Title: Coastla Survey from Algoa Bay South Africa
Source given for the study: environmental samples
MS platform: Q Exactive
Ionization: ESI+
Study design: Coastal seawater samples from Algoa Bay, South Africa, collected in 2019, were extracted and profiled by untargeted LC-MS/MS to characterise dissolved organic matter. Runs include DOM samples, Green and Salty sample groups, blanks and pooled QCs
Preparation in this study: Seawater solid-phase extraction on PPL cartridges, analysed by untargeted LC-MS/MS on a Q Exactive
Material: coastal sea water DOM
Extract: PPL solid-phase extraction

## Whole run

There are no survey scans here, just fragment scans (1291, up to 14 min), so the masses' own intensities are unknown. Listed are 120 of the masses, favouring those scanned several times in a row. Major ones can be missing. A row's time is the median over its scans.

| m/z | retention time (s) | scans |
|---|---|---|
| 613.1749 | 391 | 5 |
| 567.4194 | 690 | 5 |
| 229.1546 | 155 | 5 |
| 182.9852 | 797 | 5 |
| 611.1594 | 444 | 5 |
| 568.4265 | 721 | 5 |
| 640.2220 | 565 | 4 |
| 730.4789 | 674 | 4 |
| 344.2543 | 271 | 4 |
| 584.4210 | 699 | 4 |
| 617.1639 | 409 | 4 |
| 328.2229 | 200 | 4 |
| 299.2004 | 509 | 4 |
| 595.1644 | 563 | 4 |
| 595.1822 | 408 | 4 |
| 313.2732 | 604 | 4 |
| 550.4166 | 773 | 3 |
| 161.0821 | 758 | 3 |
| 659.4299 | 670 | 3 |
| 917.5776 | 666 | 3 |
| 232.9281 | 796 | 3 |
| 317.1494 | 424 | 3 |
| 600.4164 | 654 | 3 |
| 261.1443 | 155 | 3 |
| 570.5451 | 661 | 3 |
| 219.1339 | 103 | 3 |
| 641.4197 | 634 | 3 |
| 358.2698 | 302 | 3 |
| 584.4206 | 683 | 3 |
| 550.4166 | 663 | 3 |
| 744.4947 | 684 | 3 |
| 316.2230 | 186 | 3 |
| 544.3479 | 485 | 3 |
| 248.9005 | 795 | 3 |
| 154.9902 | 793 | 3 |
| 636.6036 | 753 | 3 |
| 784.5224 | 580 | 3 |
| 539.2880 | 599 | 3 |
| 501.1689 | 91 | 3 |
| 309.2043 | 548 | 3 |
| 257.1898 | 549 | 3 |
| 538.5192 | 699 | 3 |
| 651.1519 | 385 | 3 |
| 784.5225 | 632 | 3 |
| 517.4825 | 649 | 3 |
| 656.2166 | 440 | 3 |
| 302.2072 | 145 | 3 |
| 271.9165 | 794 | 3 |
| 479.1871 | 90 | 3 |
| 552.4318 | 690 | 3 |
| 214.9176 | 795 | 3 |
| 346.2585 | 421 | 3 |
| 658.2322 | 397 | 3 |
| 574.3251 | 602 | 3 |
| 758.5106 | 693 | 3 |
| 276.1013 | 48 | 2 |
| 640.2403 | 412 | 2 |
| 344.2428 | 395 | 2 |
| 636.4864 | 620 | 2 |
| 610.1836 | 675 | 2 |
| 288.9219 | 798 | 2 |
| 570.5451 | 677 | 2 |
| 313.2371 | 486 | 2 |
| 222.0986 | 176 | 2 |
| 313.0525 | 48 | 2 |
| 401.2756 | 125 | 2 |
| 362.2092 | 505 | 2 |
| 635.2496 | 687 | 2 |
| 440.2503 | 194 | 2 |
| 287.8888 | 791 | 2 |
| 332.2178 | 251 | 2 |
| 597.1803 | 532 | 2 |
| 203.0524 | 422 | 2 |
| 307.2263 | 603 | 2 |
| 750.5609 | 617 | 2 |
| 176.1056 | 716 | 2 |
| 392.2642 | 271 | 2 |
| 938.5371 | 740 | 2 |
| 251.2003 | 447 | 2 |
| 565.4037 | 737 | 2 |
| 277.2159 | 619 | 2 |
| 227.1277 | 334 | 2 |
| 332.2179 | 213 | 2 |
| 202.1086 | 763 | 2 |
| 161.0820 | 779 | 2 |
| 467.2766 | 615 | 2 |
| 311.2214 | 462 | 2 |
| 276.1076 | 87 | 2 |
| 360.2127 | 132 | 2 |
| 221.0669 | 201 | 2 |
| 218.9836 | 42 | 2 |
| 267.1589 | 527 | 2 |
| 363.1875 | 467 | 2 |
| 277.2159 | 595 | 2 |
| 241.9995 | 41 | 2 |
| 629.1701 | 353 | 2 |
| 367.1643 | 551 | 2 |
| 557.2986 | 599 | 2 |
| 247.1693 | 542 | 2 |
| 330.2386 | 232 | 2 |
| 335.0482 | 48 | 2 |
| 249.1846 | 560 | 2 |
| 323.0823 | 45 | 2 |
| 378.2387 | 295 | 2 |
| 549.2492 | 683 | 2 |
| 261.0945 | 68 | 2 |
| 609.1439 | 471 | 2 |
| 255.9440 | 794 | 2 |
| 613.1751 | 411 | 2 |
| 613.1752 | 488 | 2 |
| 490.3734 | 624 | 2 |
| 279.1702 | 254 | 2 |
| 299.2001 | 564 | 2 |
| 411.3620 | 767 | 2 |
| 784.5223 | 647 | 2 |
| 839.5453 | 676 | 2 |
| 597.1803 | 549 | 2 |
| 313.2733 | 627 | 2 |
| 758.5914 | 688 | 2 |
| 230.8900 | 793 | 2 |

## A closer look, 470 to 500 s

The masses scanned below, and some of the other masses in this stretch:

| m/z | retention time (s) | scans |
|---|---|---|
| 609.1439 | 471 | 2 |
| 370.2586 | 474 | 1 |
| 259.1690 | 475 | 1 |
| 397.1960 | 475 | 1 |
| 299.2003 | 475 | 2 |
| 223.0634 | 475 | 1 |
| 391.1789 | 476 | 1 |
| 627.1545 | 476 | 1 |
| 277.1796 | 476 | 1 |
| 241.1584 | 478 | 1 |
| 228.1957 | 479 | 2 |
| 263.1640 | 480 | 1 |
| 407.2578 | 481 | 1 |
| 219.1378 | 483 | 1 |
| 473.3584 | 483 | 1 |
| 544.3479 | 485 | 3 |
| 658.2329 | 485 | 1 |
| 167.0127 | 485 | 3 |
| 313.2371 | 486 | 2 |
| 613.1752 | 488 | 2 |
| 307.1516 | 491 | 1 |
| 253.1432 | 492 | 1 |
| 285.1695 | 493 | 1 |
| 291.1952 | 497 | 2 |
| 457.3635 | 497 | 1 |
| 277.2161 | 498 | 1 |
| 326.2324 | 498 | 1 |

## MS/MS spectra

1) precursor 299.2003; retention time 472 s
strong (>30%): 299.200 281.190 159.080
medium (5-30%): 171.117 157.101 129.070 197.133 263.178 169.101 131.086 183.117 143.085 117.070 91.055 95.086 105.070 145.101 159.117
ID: Level 3: related to the [M+H-H2O]+ ion of 7-hydroxy-10-(hydroxymethyl)-4,8,11,15-tetramethylbicyclo[11.2.0]pentadeca-4,8,14-trien-6-one, CC1=CC(=O)C(O)C(C)=CC(CO)C(C)CC2C=C(C)C2CC1, with -H2 (-2.0157 Da). That gives C20H27O2+. The formula is firmer than the structure.
Annotated peaks: m/z 91.055 C7H7+; m/z 95.086 C7H11+; m/z 105.070 C8H9+; m/z 117.070 C9H9+; m/z 129.070 C10H9+; m/z 131.086 C10H11+; m/z 143.085 C11H11+; m/z 145.101 C11H13+; m/z 157.101 C12H13+; m/z 159.080 C11H11O+; m/z 159.117 C12H15+; m/z 169.101 C13H13+; m/z 171.117 C13H15+; m/z 183.117 C14H15+; m/z 197.133 C15H17+; m/z 281.190 C20H25O+ loss of H2O; m/z 299.200 precursor

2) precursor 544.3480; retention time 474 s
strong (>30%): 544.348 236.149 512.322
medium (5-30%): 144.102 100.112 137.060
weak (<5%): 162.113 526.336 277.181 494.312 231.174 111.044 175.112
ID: Formula C28H49NO9 ([M+H]+), rings plus double bonds: 5. No structure assigned.
Annotated peaks: m/z 100.112 C6H14N+; m/z 137.060 C8H9O2+; m/z 144.102 C7H14NO2+; m/z 162.113 C7H16NO3+; m/z 236.149 C10H22NO5+; m/z 277.181 C17H25O3+; m/z 494.312 C27H44NO7+; m/z 512.322 C27H46NO8+ loss of CH4O; m/z 544.348 precursor

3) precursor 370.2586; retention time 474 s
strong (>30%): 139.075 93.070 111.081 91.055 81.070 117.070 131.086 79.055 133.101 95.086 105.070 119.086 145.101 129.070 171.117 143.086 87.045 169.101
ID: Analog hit: cholic acid | CC(CCC(=O)O)C1CCC2C3C(O)CC4CC(O)CCC4(C)C3CC(O)C12C | [M+NH4]+ | delta -56.0626 | -C4H8. That gives C20H32O5 ([M+NH4]+). The link is tentative.
Annotated peaks: m/z 79.055 C6H7+; m/z 81.070 C6H9+; m/z 91.055 C7H7+; m/z 93.070 C7H9+; m/z 95.086 C7H11+; m/z 105.070 C8H9+; m/z 117.070 C9H9+; m/z 119.086 C9H11+; m/z 129.070 C10H9+; m/z 131.086 C10H11+; m/z 133.101 C10H13+; m/z 143.086 C11H11+; m/z 145.101 C11H13+; m/z 169.101 C13H13+; m/z 171.117 C13H15+

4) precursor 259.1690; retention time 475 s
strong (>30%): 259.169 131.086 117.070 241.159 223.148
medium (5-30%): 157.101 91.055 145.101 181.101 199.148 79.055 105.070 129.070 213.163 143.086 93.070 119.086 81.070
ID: The ion is C17H23O2+. Confidence 1.00.
Annotated peaks: m/z 79.055 C6H7+; m/z 81.070 C6H9+; m/z 91.055 C7H7+; m/z 93.070 C7H9+; m/z 105.070 C8H9+; m/z 117.070 C9H9+; m/z 119.086 C9H11+; m/z 129.070 C10H9+; m/z 131.086 C10H11+; m/z 143.086 C11H11+; m/z 145.101 C11H13+; m/z 157.101 C12H13+; m/z 181.101 C14H13+; m/z 199.148 C15H19+ loss of C2H4O2; m/z 213.163 C16H21+ loss of CH2O2; m/z 223.148 C17H19+ loss of 2 H2O; m/z 241.159 C17H21O+ loss of H2O; m/z 259.169 precursor

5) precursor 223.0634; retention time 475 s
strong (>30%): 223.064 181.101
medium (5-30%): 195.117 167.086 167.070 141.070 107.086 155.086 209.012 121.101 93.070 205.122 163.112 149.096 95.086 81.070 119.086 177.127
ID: Low-mass fragments fit 141.070 C11H9+, 119.086 C9H11+, 107.086 C8H11+, 95.086 C7H11+, 93.070 C7H9+, 81.070 C6H9+.

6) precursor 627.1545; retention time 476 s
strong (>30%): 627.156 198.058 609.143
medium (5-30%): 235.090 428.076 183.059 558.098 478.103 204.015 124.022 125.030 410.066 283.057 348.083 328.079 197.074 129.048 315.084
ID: Not annotated.

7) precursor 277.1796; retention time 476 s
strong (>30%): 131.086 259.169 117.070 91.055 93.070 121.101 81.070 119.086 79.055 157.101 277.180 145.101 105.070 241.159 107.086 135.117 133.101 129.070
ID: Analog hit: 8-[3-oxo-2-[(E)-pent-2-enyl]cyclopenten-1-yl]octanoic acid | CCC=CCC1=C(CCCCCCCC(=O)O)CCC1=O | [M+H]+ | delta -16.0313 | -CH4. Formula C17H24O3, [M+H]+. The formula is firmer than the structure.
Annotated peaks: m/z 79.055 C6H7+; m/z 81.070 C6H9+; m/z 91.055 C7H7+; m/z 93.070 C7H9+; m/z 105.070 C8H9+; m/z 107.086 C8H11+; m/z 117.070 C9H9+; m/z 119.086 C9H11+; m/z 121.101 C9H13+; m/z 129.070 C10H9+; m/z 131.086 C10H11+; m/z 133.101 C10H13+; m/z 135.117 C10H15+; m/z 145.101 C11H13+; m/z 157.101 C12H13+; m/z 241.159 C17H21O+ loss of 2 H2O; m/z 259.169 C17H23O2+ loss of H2O; m/z 277.180 precursor

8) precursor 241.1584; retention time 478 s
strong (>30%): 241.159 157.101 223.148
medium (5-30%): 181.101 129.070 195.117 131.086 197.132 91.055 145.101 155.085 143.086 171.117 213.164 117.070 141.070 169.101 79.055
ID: Appears at about the same time as scan 7, and together they fit one molecule, C17H24O3, as [M+H]+ there and [M+H-2H2O]+ here. That would make the ion C17H21O+.
Annotated peaks: m/z 79.055 C6H7+; m/z 91.055 C7H7+; m/z 117.070 C9H9+; m/z 129.070 C10H9+; m/z 131.086 C10H11+; m/z 141.070 C11H9+; m/z 143.086 C11H11+ loss of C6H10O; m/z 145.101 C11H13+ loss of C6H8O; m/z 155.085 C12H11+ loss of C5H10O; m/z 157.101 C12H13+ loss of C5H8O; m/z 169.101 C13H13+ loss of C4H8O; m/z 171.117 C13H15+ loss of C4H6O; m/z 181.101 C14H13+ loss of C3H8O; m/z 195.117 C15H15+ loss of C2H6O; m/z 197.132 C15H17+ loss of C2H4O; m/z 213.164 C16H21+ loss of CO; m/z 223.148 C17H19+ loss of H2O; m/z 241.159 precursor

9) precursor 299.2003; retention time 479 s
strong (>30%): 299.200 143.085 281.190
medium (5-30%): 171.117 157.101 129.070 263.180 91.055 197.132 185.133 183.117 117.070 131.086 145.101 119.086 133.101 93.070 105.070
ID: The ion is C20H27O2+. Confidence 1.00.
Annotated peaks: m/z 91.055 C7H7+; m/z 93.070 C7H9+; m/z 105.070 C8H9+; m/z 117.070 C9H9+; m/z 119.086 C9H11+; m/z 129.070 C10H9+; m/z 131.086 C10H11+; m/z 133.101 C10H13+; m/z 143.085 C11H11+; m/z 145.101 C11H13+; m/z 157.101 C12H13+; m/z 171.117 C13H15+; m/z 183.117 C14H15+; m/z 185.133 C14H17+; m/z 197.132 C15H17+; m/z 263.180 C20H23+ loss of 2 H2O; m/z 281.190 C20H25O+ loss of H2O; m/z 299.200 precursor

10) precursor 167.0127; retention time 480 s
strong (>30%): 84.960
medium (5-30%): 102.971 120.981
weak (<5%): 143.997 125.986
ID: Reads as inorganic or metal-containing ion. Confidence 0.80.

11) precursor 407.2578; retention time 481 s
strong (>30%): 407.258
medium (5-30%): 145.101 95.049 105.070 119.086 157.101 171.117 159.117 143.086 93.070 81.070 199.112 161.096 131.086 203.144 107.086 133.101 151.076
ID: Ion formula probably C27H35O3+. Confidence 0.84.
Annotated peaks: m/z 81.070 C6H9+; m/z 93.070 C7H9+; m/z 95.049 C6H7O+; m/z 105.070 C8H9+; m/z 107.086 C8H11+; m/z 119.086 C9H11+; m/z 131.086 C10H11+; m/z 133.101 C10H13+; m/z 143.086 C11H11+; m/z 145.101 C11H13+; m/z 151.076 C9H11O2+; m/z 157.101 C12H13+; m/z 159.117 C12H15+; m/z 161.096 C11H13O+; m/z 171.117 C13H15+; m/z 199.112 C14H15O+; m/z 203.144 C14H19O+; m/z 407.258 precursor

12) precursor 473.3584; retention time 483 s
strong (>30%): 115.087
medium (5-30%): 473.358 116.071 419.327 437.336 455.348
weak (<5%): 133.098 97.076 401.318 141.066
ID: Likely formula C25H48N2O6 ([M+H]+, ion C25H49N2O6+). Confidence 0.92. Class: Carboxylic acids and derivatives.
Annotated peaks: m/z 115.087 C5H11N2O+; m/z 116.071 C5H10NO2+; m/z 419.327 C25H43N2O3+ loss of 3 H2O; m/z 455.348 C25H47N2O5+ loss of H2O; m/z 473.358 precursor
Candidates for C25H48N2O6 [M+H]+, with the chance of each: NCCCC(NC(=O)CC(O)CCCCCCCCCCCCCCCCC(=O)O)C(=O)O (in silico) (7%); CCCCCC(O)CCC1C(O)CC(O)C1CCCCCCC(=O)NC(CCCN)C(=O)O (in silico) (4%); something else (89%)

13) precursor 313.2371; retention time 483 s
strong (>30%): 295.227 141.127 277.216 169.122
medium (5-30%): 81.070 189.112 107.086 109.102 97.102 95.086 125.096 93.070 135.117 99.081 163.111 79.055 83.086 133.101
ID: The ion is C18H33O4+. Confidence 1.00.
Annotated peaks: m/z 79.055 C6H7+; m/z 81.070 C6H9+; m/z 83.086 C6H11+; m/z 93.070 C7H9+; m/z 95.086 C7H11+; m/z 97.102 C7H13+; m/z 99.081 C6H11O+; m/z 107.086 C8H11+; m/z 109.102 C8H13+; m/z 125.096 C8H13O+; m/z 133.101 C10H13+; m/z 135.117 C10H15+; m/z 141.127 C9H17O+; m/z 163.111 C11H15O+; m/z 169.122 C10H17O2+; m/z 189.112 C9H17O4+; m/z 277.216 C18H29O2+ loss of 2 H2O; m/z 295.227 C18H31O3+ loss of H2O

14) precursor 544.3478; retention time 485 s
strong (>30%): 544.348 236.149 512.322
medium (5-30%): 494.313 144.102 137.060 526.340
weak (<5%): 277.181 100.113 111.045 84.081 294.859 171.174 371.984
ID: Precursor loses CH4O to 512.322. Low-mass fragments fit 144.102 C7H14NO2+, 137.060 C8H9O2+.

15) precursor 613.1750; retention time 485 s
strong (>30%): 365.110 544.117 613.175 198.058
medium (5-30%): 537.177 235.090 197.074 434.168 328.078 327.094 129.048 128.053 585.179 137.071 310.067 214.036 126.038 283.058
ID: Tentative formulas, best first: C32H29N4O7S+ 0.23. Low-mass fragments fit 137.071 C7H9N2O+.

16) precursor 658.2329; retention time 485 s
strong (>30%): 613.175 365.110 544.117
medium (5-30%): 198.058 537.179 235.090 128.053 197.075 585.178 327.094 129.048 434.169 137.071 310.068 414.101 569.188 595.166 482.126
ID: Precursor loses C2H7N to 613.175. Low-mass fragments fit 137.071 C7H9N2O+.

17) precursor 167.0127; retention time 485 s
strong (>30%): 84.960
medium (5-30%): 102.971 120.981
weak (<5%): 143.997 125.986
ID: Reads as inorganic or metal-containing ion. Confidence 0.80.

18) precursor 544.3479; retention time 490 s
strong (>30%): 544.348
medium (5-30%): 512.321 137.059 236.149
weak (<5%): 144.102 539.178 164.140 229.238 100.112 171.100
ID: Low-mass fragments fit 164.140 C6H18N3O2+, 144.102 C7H14NO2+, 100.112 C6H14N+.

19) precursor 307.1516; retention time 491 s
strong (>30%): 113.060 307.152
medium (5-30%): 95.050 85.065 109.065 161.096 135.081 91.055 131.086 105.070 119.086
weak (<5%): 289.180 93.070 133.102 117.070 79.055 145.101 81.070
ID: Likely formula C15H24O5 ([M+Na]+, ion C15H24NaO5+). Another ion of the same compound would help confirm this. Confidence 0.85.
Annotated peaks: m/z 85.065 C5H9O+; m/z 91.055 C7H7+; m/z 93.070 C7H9+; m/z 95.050 C6H7O+; m/z 105.070 C8H9+; m/z 109.065 C7H9O+; m/z 113.060 C6H9O2+; m/z 119.086 C9H11+; m/z 131.086 C10H11+; m/z 133.102 C10H13+; m/z 135.081 C9H11O+; m/z 161.096 C11H13O+; m/z 307.152 precursor

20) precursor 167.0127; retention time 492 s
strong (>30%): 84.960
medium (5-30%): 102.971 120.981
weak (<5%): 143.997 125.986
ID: Reads as inorganic or metal-containing ion. Confidence 0.80.

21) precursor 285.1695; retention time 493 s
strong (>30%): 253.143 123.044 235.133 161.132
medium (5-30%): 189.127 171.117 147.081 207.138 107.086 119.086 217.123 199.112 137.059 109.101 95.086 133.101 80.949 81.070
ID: Appears at about the same time as scan 19, and together they fit one molecule, C15H24O5, as [M+Na]+ there and [M+H]+ here. So this ion is probably C15H25O5+.
Annotated peaks: m/z 81.070 C6H9+; m/z 95.086 C7H11+; m/z 107.086 C8H11+; m/z 109.101 C8H13+; m/z 119.086 C9H11+; m/z 123.044 C7H7O2+; m/z 133.101 C10H13+; m/z 137.059 C8H9O2+; m/z 147.081 C10H11O+; m/z 161.132 C12H17+; m/z 171.117 C13H15+; m/z 189.127 C13H17O+; m/z 199.112 C14H15O+; m/z 207.138 C13H19O2+ loss of C2H6O3; m/z 217.123 C14H17O2+; m/z 235.133 C14H19O3+; m/z 253.143 C14H21O4+ loss of CH4O

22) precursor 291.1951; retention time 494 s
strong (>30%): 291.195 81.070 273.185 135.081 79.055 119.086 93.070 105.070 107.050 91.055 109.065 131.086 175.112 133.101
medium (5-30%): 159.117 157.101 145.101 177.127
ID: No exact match. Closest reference: 8-[3-oxo-2-[(E)-pent-2-enyl]cyclopenten-1-yl]octanoic acid, CCC=CCC1=C(CCCCCCCC(=O)O)CCC1=O ([M+H]+ 293.2111), shifted by -2.0157 (-H2). Ion C18H27O3+, neutral C18H26O3. Probably two fewer hydrogens (one more ring or double bond); the site is not known. The link is tentative.
Annotated peaks: m/z 79.055 C6H7+; m/z 81.070 C6H9+; m/z 91.055 C7H7+; m/z 93.070 C7H9+; m/z 105.070 C8H9+; m/z 107.050 C7H7O+; m/z 109.065 C7H9O+; m/z 119.086 C9H11+; m/z 131.086 C10H11+; m/z 133.101 C10H13+; m/z 135.081 C9H11O+; m/z 145.101 C11H13+; m/z 157.101 C12H13+; m/z 159.117 C12H15+; m/z 175.112 C12H15O+; m/z 177.127 C12H17O+; m/z 273.185 C18H25O2+ loss of H2O; m/z 291.195 precursor

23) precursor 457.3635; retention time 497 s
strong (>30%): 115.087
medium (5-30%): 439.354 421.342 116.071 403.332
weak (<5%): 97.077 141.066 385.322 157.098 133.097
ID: Likely formula C25H48N2O5 ([M+H]+, ion C25H49N2O5+). Confidence 0.97. Class: Carboxylic acids and derivatives.
Annotated peaks: m/z 115.087 C5H11N2O+; m/z 116.071 C5H10NO2+; m/z 403.332 C25H43N2O2+ loss of 3 H2O; m/z 421.342 C25H45N2O3+ loss of 2 H2O; m/z 439.354 C25H47N2O4+ loss of H2O

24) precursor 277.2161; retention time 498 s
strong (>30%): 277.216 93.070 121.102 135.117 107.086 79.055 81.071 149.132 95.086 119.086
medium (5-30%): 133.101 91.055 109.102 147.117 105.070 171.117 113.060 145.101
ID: The ion is C18H29O2+. Confidence 1.00.
Annotated peaks: m/z 79.055 C6H7+; m/z 81.071 C6H9+; m/z 91.055 C7H7+; m/z 93.070 C7H9+; m/z 95.086 C7H11+; m/z 105.070 C8H9+; m/z 107.086 C8H11+; m/z 109.102 C8H13+; m/z 113.060 C6H9O2+; m/z 119.086 C9H11+; m/z 121.102 C9H13+; m/z 133.101 C10H13+; m/z 135.117 C10H15+; m/z 145.101 C11H13+; m/z 147.117 C11H15+; m/z 149.132 C11H17+; m/z 277.216 precursor

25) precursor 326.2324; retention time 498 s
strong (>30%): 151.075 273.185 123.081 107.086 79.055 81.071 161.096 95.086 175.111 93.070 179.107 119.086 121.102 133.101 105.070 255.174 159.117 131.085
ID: Likely formula C18H28O4 ([M+NH4]+, ion C18H32NO4+). Confidence 0.97.
Annotated peaks: m/z 79.055 C6H7+; m/z 81.071 C6H9+; m/z 93.070 C7H9+; m/z 95.086 C7H11+; m/z 105.070 C8H9+; m/z 107.086 C8H11+; m/z 119.086 C9H11+; m/z 121.102 C9H13+; m/z 123.081 C8H11O+; m/z 131.085 C10H11+; m/z 133.101 C10H13+; m/z 151.075 C9H11O2+; m/z 159.117 C12H15+; m/z 161.096 C11H13O+; m/z 175.111 C12H15O+; m/z 179.107 C11H15O2+; m/z 273.185 C18H25O2+ loss of 2 H2O + NH3

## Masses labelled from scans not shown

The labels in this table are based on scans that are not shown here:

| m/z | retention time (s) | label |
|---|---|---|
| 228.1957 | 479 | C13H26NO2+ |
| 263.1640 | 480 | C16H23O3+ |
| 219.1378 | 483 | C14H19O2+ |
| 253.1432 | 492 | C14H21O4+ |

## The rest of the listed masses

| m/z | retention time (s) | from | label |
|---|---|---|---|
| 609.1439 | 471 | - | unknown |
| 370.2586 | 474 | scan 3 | probably C20H32O5 [M+NH4]+ |
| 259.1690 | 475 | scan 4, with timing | probably [M+H-H2O]+ of the molecule that gives 277.1796 (C17H24O3) |
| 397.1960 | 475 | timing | probably [M+2Na-H]+ of the molecule that gives 370.2586 (C20H32O5) |
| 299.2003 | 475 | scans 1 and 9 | C20H27O2+ |
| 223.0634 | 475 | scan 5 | unknown |
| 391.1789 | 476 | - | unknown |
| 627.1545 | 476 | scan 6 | unknown |
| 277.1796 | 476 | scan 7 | probably C17H24O3 [M+H]+ |
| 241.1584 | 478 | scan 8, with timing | probably [M+H-2H2O]+ of the molecule that gives 277.1796 (C17H24O3) |
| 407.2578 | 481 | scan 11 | tentatively C27H35O3+ |
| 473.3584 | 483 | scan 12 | probably C25H48N2O6 [M+H]+ |
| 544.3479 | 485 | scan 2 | probably C28H49NO9 [M+H]+ |
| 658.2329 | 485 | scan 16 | unknown |
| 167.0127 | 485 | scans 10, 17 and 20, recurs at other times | probably an inorganic or metal-containing ion (perhaps background, or a peak's tail) |
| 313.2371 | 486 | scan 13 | C18H33O4+ |
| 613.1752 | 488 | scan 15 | unknown |
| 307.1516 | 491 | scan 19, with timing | probably [M+Na]+ of the molecule that gives 285.1695 (C15H24O5) |
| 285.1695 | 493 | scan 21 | probably C15H24O5 [M+H]+ |
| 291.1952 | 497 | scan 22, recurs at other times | probably C18H26O3 [M+H]+ (perhaps background, or a peak's tail) |
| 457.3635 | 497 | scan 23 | probably C25H48N2O5 [M+H]+ |
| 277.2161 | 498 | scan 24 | C18H29O2+ |
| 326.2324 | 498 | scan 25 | probably C18H28O4 [M+NH4]+ |

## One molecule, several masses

- At 474 s, 2 masses probably come from one molecule, C20H32O5: 370.2586 [M+NH4]+ and 397.1960 [M+2Na-H]+.
- At 476 s, 3 masses probably come from one molecule, C17H24O3: 277.1796 [M+H]+, 259.1690 [M+H-H2O]+ and 241.1584 [M+H-2H2O]+.
- At 493 s, 2 masses probably come from one molecule, C15H24O5: 285.1695 [M+H]+ and 307.1516 [M+Na]+.